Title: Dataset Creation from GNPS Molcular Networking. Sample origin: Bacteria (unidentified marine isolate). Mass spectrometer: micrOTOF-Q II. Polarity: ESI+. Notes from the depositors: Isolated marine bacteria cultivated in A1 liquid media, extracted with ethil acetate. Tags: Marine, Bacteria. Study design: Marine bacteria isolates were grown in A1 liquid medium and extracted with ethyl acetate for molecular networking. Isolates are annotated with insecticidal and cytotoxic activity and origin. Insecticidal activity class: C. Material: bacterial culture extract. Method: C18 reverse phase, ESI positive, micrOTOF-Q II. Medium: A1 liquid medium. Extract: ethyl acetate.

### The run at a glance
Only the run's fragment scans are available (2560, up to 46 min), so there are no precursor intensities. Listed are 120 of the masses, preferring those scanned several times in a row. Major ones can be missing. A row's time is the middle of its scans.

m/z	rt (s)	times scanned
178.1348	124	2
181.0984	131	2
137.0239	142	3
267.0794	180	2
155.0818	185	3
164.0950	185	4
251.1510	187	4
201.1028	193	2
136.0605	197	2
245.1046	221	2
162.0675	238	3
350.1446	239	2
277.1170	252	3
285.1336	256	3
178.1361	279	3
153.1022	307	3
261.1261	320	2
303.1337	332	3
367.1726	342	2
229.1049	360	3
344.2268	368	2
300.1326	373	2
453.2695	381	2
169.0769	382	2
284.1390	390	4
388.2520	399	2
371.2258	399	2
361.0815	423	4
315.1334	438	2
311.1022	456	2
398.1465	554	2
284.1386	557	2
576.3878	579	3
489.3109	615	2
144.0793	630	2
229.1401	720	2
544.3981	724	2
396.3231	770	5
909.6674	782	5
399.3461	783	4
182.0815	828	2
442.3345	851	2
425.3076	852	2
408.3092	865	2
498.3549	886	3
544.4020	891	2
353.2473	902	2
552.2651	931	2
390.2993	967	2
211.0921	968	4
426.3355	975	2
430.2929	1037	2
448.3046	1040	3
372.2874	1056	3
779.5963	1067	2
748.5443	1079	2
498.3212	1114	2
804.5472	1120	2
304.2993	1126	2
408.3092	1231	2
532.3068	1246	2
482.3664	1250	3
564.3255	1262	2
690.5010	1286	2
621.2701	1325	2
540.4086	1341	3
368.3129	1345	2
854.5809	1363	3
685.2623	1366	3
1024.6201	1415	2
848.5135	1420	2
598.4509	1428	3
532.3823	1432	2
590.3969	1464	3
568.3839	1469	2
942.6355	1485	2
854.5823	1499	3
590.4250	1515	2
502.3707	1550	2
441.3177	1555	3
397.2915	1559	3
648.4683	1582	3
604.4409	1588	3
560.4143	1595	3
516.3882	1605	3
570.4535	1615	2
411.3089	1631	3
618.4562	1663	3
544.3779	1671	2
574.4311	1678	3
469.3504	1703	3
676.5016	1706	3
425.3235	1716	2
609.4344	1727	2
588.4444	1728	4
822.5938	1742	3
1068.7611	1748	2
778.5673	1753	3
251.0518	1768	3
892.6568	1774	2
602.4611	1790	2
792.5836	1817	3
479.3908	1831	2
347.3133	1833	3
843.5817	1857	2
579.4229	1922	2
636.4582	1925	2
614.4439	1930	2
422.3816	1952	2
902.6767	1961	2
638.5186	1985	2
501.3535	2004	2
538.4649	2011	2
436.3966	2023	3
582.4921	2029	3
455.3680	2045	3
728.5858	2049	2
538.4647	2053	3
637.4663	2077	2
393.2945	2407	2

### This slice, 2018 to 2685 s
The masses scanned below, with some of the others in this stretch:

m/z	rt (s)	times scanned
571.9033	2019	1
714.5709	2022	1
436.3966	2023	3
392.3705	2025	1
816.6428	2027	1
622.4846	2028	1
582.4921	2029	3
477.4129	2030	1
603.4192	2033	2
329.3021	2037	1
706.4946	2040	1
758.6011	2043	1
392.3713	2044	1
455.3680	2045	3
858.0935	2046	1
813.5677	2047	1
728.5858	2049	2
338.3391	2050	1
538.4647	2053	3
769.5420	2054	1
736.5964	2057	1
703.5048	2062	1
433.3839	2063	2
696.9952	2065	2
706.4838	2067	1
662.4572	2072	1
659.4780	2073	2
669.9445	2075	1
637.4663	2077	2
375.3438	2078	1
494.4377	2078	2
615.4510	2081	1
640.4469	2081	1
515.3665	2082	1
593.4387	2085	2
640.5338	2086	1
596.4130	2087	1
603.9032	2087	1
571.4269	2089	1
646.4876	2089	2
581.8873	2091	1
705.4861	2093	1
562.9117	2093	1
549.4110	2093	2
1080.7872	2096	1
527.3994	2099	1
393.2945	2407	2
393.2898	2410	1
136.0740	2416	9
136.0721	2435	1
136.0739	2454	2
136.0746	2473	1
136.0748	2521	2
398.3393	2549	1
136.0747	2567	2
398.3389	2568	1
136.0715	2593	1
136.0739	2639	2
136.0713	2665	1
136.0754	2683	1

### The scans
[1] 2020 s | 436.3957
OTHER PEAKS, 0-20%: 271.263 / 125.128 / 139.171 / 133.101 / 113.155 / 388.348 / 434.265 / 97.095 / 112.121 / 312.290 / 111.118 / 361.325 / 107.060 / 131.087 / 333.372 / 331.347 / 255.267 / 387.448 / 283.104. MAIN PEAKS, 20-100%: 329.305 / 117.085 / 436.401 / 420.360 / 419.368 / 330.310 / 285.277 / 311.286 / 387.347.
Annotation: Ion formula probably C24H54NO5+. This scan alone may not settle the call. Some main peaks are unassigned, so the spectrum may be mixed.

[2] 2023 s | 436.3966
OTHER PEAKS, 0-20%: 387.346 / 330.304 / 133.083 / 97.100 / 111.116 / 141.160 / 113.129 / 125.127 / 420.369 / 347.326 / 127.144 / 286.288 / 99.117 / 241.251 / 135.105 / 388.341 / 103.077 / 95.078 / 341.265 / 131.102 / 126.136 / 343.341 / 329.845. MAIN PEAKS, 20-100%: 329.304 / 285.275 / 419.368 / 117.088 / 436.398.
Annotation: C24H54NO5+; most likely C24H50O5 as [M+NH4]+. No structure assigned. Some main peaks are unassigned, so the spectrum may be mixed.

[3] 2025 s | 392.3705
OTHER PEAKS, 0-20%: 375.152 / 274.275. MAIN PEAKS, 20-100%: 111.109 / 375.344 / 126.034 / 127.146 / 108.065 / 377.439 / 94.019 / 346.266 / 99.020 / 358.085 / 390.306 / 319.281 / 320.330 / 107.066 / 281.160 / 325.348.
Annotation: Neutral losses: NH3 to 375.344. Low-mass fragments fit 127.146 C9H19+.

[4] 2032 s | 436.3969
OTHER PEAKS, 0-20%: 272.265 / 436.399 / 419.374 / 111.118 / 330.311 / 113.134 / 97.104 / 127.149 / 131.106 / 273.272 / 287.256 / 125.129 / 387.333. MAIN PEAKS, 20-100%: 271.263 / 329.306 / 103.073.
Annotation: Ion formula probably C24H54NO5+. Some main peaks are unassigned, so the spectrum may be mixed.

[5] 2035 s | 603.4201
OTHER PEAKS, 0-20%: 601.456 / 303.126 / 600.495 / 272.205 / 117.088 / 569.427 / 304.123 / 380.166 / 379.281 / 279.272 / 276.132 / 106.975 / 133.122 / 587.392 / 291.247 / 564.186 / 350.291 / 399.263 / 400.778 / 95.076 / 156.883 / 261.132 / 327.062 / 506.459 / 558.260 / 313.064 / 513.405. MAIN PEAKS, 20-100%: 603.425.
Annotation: Neutral losses: H2S to 569.427. Low-mass fragments fit 133.122 C7H17O2+.

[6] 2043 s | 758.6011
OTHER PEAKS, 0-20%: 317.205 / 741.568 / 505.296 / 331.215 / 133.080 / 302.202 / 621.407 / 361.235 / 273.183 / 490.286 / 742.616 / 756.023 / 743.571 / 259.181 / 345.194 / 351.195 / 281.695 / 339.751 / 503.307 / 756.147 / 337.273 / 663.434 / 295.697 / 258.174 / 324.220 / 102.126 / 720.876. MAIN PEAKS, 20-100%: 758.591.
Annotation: Neutral losses: NH3 to 741.568. Low-mass fragments fit 102.126 C6H16N+.

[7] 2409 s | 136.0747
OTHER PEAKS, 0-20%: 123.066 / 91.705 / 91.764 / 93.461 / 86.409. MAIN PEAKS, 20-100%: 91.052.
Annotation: The ion is C8H10NO+. This scan alone may not settle the call. (p = 0.93).
Fragment ions: 91.052 C7H7+ loss of CH3NO

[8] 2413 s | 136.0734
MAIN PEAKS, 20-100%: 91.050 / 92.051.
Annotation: Ion formula probably C6H11NNaO+. This scan alone may not settle the call. (p = 0.70)

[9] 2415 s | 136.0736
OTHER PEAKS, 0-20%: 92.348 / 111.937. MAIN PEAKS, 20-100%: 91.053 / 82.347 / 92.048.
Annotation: Ion formula probably C6H11NNaO+. (p = 0.71)

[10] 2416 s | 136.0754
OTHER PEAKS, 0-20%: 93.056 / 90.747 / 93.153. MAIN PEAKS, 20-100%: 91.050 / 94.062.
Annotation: The ion is C8H10NO+. Some main peaks are unassigned, so the spectrum may be mixed.

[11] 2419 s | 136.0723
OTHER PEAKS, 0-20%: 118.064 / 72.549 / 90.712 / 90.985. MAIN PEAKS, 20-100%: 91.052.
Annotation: Ion formula probably C6H11NNaO+. This scan alone may not settle the call. (p = 0.70)

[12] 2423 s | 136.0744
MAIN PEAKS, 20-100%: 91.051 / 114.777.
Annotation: The ion is C8H10NO+. This scan alone may not settle the call. Some main peaks are unassigned, so the spectrum may be mixed.

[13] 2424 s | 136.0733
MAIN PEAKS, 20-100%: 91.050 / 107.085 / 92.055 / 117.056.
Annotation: Ion formula probably C6H11NNaO+. This scan alone may not settle the call. (p = 0.70)

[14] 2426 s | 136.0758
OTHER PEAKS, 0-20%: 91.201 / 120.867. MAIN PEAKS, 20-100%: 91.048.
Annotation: The ion is C8H10NO+. This scan alone may not settle the call. Some main peaks are unassigned, so the spectrum may be mixed.

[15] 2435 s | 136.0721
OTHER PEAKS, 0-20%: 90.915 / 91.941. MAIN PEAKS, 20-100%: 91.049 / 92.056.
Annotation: Tentatively 1,3,5-triazinane-1,3,5-triol, ON1CN(O)CN(O)C1 (C3H9N3O3, [M+H]+). This scan alone may not settle the call. (p = 0.56).
Fragment ions: 91.049 C2H7N2O2+ loss of CH3NO
Candidates for C3H9N3O3 [M+H]+, with the chance of each: 1,3,5-triazinane-1,3,5-triol, ON1CN(O)CN(O)C1, p=56% | other, p=44%

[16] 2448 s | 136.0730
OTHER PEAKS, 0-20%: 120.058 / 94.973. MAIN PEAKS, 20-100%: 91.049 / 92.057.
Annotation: Tentatively 1,3,5-triazinane-1,3,5-triol, ON1CN(O)CN(O)C1 (C3H9N3O3, [M+H]+). This scan alone may not settle the call. (p = 0.53).
Fragment ions: 91.049 C2H7N2O2+ loss of CH3NO
Candidates for C3H9N3O3 [M+H]+, with the chance of each: 1,3,5-triazinane-1,3,5-triol, ON1CN(O)CN(O)C1, p=53% | other, p=47%

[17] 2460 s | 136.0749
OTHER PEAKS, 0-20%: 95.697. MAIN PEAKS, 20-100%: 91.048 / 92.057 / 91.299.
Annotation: The ion is C8H10NO+. This scan alone may not settle the call. Some main peaks are unassigned, so the spectrum may be mixed.

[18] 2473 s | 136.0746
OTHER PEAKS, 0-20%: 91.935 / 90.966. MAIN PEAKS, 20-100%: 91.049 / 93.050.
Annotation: The ion is C8H10NO+. This scan alone may not settle the call. Some main peaks are unassigned, so the spectrum may be mixed.

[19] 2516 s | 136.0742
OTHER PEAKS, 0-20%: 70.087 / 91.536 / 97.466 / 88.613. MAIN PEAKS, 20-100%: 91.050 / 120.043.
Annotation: The ion is C8H10NO+. This scan alone may not settle the call. Some main peaks are unassigned, so the spectrum may be mixed.

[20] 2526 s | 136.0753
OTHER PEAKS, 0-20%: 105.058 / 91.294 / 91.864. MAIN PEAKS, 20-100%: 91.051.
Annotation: Ion formula probably C8H10NO+. Some main peaks are unassigned, so the spectrum may be mixed.

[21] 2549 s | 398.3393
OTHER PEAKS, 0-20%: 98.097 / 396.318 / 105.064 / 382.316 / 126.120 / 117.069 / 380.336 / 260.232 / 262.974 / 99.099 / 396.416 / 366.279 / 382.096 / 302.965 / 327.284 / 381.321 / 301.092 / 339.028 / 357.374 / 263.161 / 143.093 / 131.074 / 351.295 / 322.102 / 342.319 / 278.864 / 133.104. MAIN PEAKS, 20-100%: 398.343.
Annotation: Low-mass fragments fit 98.097 C6H12N+. Tentative formulas, best first: C22H44N3O3+ 0.15.

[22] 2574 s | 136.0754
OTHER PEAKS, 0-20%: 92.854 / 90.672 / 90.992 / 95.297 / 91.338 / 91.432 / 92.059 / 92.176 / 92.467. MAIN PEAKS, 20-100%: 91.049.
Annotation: Ion formula probably C8H10NO+. Some main peaks are unassigned, so the spectrum may be mixed.

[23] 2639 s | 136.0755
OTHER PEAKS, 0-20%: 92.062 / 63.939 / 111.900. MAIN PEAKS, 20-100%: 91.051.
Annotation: The ion is C8H10NO+. Some main peaks are unassigned, so the spectrum may be mixed.

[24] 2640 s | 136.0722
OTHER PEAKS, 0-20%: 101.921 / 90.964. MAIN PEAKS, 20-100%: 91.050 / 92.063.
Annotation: Tentatively 1,3,5-triazinane-1,3,5-triol, ON1CN(O)CN(O)C1 (C3H9N3O3, [M+H]+). (p = 0.53).
Fragment ions: 91.050 C2H7N2O2+ loss of CH3NO
Candidates for C3H9N3O3 [M+H]+, with the chance of each: 1,3,5-triazinane-1,3,5-triol, ON1CN(O)CN(O)C1, p=53% | other, p=47%

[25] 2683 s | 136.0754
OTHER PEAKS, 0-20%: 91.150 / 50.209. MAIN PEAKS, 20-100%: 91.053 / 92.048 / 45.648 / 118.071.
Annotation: The ion is C8H10NO+. (p = 1.00).
Fragment ions: 91.053 C7H7+ loss of CH3NO | 92.048 C6H6N+ loss of C2H4O

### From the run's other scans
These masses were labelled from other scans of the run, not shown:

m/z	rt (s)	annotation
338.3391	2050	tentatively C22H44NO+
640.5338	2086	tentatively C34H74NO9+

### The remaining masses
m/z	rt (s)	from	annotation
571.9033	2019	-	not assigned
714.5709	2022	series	probably an ethoxylated polymer, in a series with steps of C2H4O
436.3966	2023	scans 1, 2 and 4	probably C24H50O5 [M+NH4]+ (the spectrum may be mixed)
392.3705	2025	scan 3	not assigned
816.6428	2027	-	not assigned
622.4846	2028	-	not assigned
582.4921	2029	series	probably an ethoxylated polymer, in a series with steps of C2H4O
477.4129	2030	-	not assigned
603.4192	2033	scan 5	not assigned
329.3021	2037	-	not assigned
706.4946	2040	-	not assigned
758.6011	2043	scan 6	not assigned
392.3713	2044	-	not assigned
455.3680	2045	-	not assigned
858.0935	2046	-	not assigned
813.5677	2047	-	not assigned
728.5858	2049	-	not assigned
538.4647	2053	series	probably an ethoxylated polymer, in a series with steps of C2H4O
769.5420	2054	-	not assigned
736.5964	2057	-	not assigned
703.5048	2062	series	probably an ethoxylated polymer, in a series with steps of C2H4O
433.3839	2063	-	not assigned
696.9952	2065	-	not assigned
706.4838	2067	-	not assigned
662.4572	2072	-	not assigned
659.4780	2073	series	probably an ethoxylated polymer, in a series with steps of C2H4O
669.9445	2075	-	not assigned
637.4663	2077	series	probably an ethoxylated polymer, in a series with steps of C2H4O
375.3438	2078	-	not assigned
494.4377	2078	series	probably an ethoxylated polymer, in a series with steps of C2H4O
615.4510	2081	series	probably an ethoxylated polymer, in a series with steps of C2H4O
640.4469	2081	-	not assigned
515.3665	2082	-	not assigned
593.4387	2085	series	probably an ethoxylated polymer, in a series with steps of C2H4O
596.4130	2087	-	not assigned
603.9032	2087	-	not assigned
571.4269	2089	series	probably an ethoxylated polymer, in a series with steps of C2H4O
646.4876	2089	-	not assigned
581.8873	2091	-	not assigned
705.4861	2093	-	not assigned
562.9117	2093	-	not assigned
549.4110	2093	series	probably an ethoxylated polymer, in a series with steps of C2H4O
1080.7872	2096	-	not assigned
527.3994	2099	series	probably an ethoxylated polymer, in a series with steps of C2H4O
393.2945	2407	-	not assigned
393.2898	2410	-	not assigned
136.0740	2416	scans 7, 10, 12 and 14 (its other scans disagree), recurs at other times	probably C8H10NO+ (perhaps background, or a peak's tail)
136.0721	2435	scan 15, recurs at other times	tentatively 1,3,5-triazinane-1,3,5-triol, C3H9N3O3 [M+H]+ (perhaps background, or a peak's tail)
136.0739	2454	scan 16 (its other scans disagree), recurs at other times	tentatively 1,3,5-triazinane-1,3,5-triol, C3H9N3O3 [M+H]+ (perhaps background, or a peak's tail)
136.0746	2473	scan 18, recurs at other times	probably C8H10NO+ (the spectrum may be mixed) (perhaps background, or a peak's tail)
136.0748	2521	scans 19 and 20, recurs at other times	probably C8H10NO+ (the spectrum may be mixed) (perhaps background, or a peak's tail)
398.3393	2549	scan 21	not assigned
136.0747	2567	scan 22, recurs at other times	tentatively C8H10NO+ (the spectrum may be mixed) (perhaps background, or a peak's tail)
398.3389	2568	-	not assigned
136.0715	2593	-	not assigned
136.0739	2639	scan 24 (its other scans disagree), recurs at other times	tentatively 1,3,5-triazinane-1,3,5-triol, C3H9N3O3 [M+H]+ (perhaps background, or a peak's tail)
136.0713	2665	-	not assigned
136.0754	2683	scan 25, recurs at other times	C8H10NO+ (perhaps background, or a peak's tail)